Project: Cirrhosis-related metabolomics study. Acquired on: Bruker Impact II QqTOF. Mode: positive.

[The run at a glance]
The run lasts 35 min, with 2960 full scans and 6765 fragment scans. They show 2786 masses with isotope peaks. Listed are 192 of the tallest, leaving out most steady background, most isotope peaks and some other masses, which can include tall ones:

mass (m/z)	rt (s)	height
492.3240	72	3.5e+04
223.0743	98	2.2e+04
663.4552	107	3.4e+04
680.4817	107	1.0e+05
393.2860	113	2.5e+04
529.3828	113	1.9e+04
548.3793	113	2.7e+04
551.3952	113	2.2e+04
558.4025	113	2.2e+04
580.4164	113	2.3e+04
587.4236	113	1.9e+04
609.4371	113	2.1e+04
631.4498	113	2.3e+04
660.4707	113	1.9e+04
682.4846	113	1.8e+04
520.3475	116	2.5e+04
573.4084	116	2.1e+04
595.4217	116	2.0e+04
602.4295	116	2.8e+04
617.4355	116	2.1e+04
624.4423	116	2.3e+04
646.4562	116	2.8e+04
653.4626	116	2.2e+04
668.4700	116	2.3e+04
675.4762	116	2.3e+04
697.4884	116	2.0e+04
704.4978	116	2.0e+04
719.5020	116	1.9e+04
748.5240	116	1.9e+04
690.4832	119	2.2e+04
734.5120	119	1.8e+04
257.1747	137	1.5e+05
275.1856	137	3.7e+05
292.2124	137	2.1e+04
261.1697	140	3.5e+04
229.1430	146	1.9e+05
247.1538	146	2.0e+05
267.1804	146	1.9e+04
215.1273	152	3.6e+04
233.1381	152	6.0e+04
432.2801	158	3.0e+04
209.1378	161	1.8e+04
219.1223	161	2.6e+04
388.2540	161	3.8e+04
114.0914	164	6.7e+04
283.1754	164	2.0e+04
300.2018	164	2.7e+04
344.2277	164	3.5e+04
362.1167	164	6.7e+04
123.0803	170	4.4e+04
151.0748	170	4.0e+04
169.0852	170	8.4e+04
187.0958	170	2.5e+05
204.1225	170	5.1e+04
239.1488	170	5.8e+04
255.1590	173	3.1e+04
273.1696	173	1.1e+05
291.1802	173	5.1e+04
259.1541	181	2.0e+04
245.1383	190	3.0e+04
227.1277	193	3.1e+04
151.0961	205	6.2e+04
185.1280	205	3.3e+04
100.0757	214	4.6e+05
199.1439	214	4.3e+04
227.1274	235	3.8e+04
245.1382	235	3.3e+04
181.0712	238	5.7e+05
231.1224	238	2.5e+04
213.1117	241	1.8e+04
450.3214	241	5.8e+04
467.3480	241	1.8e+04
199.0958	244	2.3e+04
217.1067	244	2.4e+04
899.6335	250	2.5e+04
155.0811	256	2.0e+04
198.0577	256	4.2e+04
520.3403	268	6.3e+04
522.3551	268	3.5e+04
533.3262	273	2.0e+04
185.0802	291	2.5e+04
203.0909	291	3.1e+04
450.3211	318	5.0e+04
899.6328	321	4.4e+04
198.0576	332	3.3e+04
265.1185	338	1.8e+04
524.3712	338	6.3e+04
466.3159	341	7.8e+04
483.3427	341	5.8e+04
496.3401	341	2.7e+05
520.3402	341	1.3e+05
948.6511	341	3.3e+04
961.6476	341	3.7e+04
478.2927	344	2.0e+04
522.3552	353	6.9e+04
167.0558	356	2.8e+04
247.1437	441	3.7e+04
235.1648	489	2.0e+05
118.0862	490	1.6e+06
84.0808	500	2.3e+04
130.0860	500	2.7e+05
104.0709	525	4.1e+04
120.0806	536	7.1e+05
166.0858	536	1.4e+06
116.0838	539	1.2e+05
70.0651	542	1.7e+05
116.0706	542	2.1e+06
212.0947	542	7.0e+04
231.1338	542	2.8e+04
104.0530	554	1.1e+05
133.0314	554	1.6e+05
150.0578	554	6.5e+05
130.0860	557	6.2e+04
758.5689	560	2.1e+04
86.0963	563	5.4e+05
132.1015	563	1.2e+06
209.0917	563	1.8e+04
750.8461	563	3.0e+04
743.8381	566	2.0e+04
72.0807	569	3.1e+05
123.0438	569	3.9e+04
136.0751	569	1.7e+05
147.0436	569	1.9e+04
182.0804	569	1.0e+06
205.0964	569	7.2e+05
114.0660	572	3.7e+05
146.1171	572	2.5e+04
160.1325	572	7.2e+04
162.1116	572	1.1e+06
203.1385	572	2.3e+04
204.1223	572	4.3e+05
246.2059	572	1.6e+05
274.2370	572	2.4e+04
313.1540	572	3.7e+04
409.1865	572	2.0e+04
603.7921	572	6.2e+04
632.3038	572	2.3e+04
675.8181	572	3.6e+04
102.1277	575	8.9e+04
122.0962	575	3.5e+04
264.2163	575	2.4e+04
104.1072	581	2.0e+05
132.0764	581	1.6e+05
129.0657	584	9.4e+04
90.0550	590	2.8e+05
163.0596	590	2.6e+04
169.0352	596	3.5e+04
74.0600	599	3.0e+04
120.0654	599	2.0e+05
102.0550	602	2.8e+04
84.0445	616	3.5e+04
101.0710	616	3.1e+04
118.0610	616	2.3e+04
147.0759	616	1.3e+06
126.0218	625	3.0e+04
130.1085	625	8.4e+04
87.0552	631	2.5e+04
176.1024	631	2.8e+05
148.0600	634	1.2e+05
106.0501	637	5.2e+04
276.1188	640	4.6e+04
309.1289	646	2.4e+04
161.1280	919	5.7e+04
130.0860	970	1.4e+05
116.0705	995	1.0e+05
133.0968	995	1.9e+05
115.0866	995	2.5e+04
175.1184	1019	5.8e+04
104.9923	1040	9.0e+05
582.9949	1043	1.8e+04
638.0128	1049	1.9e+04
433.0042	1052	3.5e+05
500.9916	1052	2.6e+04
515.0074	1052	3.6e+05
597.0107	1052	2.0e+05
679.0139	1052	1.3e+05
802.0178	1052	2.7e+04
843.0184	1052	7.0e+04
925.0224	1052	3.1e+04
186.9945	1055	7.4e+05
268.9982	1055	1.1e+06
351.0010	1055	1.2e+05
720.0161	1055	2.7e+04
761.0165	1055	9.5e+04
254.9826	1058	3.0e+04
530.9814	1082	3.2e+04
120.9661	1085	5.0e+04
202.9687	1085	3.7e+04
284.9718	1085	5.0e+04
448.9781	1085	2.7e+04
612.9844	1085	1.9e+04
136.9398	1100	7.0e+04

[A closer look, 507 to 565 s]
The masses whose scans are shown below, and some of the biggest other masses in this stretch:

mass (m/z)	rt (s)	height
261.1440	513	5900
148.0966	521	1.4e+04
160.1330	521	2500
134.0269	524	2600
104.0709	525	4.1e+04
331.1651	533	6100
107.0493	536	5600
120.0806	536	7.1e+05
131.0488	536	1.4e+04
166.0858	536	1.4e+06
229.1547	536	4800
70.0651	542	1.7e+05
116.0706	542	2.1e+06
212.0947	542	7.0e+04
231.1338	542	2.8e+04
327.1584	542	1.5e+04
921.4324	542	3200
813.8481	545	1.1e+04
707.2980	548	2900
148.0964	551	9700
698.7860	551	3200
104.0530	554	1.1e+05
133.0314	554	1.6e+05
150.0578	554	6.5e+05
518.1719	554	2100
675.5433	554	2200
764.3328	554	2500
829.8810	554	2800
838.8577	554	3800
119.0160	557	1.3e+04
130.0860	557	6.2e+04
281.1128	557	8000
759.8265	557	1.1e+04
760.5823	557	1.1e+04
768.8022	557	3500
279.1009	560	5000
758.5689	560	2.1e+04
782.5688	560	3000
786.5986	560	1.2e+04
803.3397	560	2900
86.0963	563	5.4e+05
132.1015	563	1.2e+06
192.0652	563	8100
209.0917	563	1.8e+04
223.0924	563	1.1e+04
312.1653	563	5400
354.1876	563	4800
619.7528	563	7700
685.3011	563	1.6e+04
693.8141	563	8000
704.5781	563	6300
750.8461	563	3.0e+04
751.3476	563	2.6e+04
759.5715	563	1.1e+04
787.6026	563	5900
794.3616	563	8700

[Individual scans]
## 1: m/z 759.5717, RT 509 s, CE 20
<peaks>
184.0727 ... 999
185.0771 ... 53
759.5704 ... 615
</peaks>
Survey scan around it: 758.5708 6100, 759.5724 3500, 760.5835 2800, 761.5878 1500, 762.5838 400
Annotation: Probably PC 34:2, C42H80NO8P, as [M+H]+. The selected precursor is its M+1 isotope peak. Confidence 0.78.

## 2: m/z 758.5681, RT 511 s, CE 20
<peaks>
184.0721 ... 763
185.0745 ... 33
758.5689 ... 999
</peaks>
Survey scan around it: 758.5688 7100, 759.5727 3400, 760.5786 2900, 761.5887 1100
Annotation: C42H81NO8P+; most likely C42H80NO8P as [M+H]+. No structure assigned. Confidence 0.89. Likely class: Glycerophospholipids.

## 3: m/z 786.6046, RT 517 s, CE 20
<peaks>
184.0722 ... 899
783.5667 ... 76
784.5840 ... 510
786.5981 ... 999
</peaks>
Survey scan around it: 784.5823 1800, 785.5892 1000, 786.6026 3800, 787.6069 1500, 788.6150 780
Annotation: The ion is C44H85NO8P+. Confidence 0.95. Likely class: Glycerophospholipids. This scan alone may not settle the call.

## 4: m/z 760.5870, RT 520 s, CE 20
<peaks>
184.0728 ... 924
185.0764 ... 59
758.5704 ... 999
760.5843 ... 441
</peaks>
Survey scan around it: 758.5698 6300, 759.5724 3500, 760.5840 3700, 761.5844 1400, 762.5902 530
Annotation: The ion is C42H83NO8P+.

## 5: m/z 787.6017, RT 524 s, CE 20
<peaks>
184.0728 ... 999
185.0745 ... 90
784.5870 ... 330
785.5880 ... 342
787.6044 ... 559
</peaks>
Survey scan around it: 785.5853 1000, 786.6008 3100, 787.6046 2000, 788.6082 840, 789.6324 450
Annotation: The ion is C44H85NO8P+. Confidence 0.97. Likely class: Glycerophospholipids. The selected precursor is its M+1 isotope peak.

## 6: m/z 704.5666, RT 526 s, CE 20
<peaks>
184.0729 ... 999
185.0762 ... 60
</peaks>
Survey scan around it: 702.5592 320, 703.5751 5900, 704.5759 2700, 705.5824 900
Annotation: C39H79NO7P+; most likely C39H78NO7P as [M+H]+. No structure assigned. Confidence 0.97. Likely class: Glycerophospholipids.

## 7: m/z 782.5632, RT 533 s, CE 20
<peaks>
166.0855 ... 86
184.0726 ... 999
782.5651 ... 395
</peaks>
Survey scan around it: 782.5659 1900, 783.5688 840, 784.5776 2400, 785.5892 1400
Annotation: Ion formula probably C42H82NNaO8P+. Confidence 0.81. Likely class: Glycerophospholipids. This ion alone may not settle the call.

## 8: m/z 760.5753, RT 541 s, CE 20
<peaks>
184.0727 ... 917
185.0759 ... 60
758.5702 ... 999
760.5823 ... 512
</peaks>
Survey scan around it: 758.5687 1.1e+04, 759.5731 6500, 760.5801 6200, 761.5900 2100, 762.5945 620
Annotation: Probably PC 34:2, C42H80NO8P, as [M+H]+. The selected precursor is its M+2 isotope peak. Confidence 0.83.

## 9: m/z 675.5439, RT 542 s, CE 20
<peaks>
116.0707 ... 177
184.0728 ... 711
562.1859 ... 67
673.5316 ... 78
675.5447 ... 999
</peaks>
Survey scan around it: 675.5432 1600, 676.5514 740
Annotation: C37H76N2O6P+; most likely C37H75N2O6P as [M+H]+. No structure assigned. Confidence 0.82.

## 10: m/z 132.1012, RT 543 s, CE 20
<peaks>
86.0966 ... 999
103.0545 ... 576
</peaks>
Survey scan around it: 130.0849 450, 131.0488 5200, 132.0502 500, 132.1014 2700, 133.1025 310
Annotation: Neutral losses: CH2O2 to 86.0966. Tentatively Leucine, CC(C)CC(N)C(=O)O or a related isomer (C6H13NO2, [M+H]+). Confidence 0.60. Likely class: Carboxylic acids and derivatives.

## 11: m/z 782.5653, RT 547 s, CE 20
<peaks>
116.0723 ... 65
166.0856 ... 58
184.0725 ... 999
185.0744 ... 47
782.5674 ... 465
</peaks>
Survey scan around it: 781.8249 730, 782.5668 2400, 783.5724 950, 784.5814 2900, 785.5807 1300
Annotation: C44H81NO8P+; most likely C44H80NO8P as [M+H]+. No structure assigned. Confidence 0.82. Likely class: Glycerophospholipids.

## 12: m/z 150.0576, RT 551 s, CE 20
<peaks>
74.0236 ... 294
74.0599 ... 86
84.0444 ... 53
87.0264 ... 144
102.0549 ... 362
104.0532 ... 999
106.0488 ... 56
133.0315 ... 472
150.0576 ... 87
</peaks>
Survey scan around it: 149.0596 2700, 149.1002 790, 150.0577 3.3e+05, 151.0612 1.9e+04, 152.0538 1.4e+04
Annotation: C5H11NO2S, [M+H]+: Methionine or an isomer (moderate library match). CSCCC(N)C(=O)O. Belongs to Organic acids and derivatives / Carboxylic acids and derivatives.

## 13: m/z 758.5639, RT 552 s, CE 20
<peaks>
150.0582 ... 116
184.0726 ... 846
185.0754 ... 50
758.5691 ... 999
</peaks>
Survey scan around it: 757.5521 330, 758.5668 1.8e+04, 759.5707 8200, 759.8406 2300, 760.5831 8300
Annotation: Level 3: PC 34:2 | C42H80NO8P | [M+H]+. Sum composition; the individual chains are not resolved.

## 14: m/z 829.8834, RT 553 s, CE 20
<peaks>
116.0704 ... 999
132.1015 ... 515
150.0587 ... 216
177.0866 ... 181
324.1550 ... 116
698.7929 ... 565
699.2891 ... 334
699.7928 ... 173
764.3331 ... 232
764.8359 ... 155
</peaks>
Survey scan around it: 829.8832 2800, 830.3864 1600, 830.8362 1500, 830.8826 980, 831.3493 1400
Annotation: Likely multiply charged ion. This ion alone may not settle the call. Confidence 0.90.

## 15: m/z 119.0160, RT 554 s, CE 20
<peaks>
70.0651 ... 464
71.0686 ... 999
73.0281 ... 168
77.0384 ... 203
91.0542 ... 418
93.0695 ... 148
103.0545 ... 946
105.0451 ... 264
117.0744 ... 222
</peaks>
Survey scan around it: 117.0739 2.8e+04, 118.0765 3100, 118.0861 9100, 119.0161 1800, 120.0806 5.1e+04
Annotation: By mass alone: 73.0281 C3H5O2+. No confident formula. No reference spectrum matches.

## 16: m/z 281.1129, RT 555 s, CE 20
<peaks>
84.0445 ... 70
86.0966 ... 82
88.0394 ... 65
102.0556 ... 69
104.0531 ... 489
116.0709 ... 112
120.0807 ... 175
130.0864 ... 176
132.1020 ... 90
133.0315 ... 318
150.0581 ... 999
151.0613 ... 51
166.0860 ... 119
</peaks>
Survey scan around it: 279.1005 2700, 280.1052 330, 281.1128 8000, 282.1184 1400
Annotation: Ion formula probably C13H17N2O5+. This spectrum alone may not be enough to confirm it. Some main peaks are unassigned, so the spectrum may be mixed.

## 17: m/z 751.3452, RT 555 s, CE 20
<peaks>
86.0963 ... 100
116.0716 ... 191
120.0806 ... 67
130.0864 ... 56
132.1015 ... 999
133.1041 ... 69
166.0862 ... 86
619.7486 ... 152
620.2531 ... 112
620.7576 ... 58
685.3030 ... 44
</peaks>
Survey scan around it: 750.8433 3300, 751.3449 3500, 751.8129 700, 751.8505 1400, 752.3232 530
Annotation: By mass alone: 116.0716 C5H10NO2+, 86.0963 C5H12N+. No confident formula. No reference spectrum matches. The spectrum may be mixed.

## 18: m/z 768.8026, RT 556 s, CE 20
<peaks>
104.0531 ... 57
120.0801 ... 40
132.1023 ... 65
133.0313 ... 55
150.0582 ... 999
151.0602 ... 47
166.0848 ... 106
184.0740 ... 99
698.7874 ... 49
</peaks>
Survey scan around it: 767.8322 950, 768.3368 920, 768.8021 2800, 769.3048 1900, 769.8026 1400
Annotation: Likely multiply charged ion. This ion alone may not settle the call. Confidence 0.90. The spectrum may be mixed.

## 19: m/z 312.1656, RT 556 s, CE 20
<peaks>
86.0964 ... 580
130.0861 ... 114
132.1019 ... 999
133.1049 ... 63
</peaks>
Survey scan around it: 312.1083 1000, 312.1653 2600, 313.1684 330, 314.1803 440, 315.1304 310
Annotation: Neutral losses: C6H12O6 to 132.1019. By mass alone: 86.0964 C5H12N+. Often a marker: 86.0964 (leucine or isoleucine immonium); isomers are possible. Candidate ion formulas, none certain: C12H26NO8+ 0.49. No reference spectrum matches.

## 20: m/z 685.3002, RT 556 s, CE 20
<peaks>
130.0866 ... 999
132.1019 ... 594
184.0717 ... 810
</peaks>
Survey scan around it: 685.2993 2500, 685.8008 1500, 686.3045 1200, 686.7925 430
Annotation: Likely multiply charged ion. This ion alone may not settle the call. Confidence 0.90.

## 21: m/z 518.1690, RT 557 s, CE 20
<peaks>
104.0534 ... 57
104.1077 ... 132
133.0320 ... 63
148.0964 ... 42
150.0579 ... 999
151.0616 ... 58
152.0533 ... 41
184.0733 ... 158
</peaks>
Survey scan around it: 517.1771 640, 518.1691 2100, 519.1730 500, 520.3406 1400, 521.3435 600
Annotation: By mass alone: 104.1077 C5H14NO+. Candidate ion formulas, none certain: C22H32NO11S+ 0.15. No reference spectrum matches.

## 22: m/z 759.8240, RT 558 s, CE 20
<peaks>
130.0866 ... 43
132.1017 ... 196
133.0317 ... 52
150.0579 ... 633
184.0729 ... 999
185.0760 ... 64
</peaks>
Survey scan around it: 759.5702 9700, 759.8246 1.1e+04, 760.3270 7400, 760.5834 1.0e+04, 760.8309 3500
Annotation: Likely multiply charged ion. This ion alone may not settle the call. Confidence 0.90. The spectrum may be mixed.

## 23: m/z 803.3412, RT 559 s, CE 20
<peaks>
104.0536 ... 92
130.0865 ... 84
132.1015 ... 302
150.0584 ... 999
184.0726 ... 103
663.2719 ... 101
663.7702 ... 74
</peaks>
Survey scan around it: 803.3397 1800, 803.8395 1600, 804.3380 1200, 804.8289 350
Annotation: Likely multiply charged ion. This ion alone may not settle the call. Confidence 0.90.

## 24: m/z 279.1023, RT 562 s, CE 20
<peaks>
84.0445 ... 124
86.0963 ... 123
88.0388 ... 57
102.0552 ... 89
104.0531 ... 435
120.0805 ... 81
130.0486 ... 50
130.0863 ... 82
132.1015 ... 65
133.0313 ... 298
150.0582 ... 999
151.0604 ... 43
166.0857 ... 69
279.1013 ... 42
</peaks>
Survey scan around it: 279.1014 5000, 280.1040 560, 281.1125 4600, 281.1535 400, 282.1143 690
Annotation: [M+H]+ of C10H18N2O5S. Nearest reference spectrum gamma-Glutamylmethionine, CSCCC(NC(=O)CCC(N)C(=O)O)C(=O)O; the fit is partial, so an isomer is as likely. Class: Carboxylic acids and derivatives.

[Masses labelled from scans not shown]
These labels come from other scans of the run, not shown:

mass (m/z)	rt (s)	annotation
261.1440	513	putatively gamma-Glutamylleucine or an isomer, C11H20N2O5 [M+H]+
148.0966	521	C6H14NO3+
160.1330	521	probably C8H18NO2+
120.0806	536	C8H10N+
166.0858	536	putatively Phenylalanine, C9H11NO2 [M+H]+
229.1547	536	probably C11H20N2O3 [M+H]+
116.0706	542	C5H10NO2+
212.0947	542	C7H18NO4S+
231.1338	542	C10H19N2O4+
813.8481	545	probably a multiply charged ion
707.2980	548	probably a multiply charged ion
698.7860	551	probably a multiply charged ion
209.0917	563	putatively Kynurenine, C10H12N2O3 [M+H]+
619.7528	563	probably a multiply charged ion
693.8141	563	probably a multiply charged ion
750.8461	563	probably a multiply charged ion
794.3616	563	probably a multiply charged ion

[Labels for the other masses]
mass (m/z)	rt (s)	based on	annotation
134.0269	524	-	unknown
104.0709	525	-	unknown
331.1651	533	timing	probably [2M+H]+ of the molecule that gives 166.0858 (putatively Phenylalanine)
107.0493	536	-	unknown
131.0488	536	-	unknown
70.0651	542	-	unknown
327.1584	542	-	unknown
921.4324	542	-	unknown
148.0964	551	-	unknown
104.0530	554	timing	probably an in-source fragment of the molecule that gives 150.0578 (tentatively Methionine or an isomer)
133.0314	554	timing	probably [M+H-NH3]+ of the molecule that gives 150.0578 (tentatively Methionine or an isomer)
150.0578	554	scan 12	tentatively Methionine or an isomer, C5H11NO2S [M+H]+
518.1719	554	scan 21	unknown
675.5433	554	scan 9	probably C37H75N2O6P [M+H]+
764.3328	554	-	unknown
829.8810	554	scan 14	probably a multiply charged ion
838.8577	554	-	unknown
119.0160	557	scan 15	unknown
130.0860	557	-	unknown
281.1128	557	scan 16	tentatively C13H17N2O5+ (the spectrum may be mixed)
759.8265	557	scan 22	probably a multiply charged ion
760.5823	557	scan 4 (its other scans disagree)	probably C42H83NO8P+
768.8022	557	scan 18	probably a multiply charged ion
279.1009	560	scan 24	tentatively gamma-Glutamylmethionine or an isomer, C10H18N2O5S [M+H]+
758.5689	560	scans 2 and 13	PC 34:2, C42H80NO8P [M+H]+
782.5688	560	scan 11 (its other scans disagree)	probably C44H80NO8P [M+H]+
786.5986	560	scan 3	probably C44H85NO8P+
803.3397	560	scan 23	probably a multiply charged ion
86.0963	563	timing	probably an in-source fragment of the molecule that gives 132.1015 (tentatively Leucine or an isomer)
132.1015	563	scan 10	tentatively Leucine or an isomer, C6H13NO2 [M+H]+
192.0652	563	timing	probably [M+H-NH3]+ of the molecule that gives 209.0917 (putatively Kynurenine)
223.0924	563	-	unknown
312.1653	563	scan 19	unknown
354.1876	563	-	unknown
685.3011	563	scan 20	probably a multiply charged ion
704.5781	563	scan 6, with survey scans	probably an isotope peak of 703.5745, and not the ion that its scan alone suggests
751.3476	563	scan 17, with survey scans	probably an isotope peak of 750.8461
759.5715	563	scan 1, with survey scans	probably an isotope peak of 758.5689
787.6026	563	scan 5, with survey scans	probably an isotope peak of 786.5986

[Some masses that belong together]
- At 536 s, 2 masses probably come from one molecule, putatively Phenylalanine (C9H11NO2): 166.0858 [M+H]+ and 331.1651 [2M+H]+.
- At 554 s, 3 masses probably come from one molecule, tentatively Methionine or an isomer (C5H11NO2S): 150.0578 [M+H]+, 133.0314 [M+H-NH3]+ and 104.0530 fragment.
- At 563 s, 2 masses probably come from one molecule, putatively Kynurenine (C10H12N2O3): 209.0917 [M+H]+ and 192.0652 [M+H-NH3]+.
- At 563 s, 2 masses probably come from one molecule, tentatively Leucine or an isomer (C6H13NO2): 132.1015 [M+H]+ and 86.0963 fragment.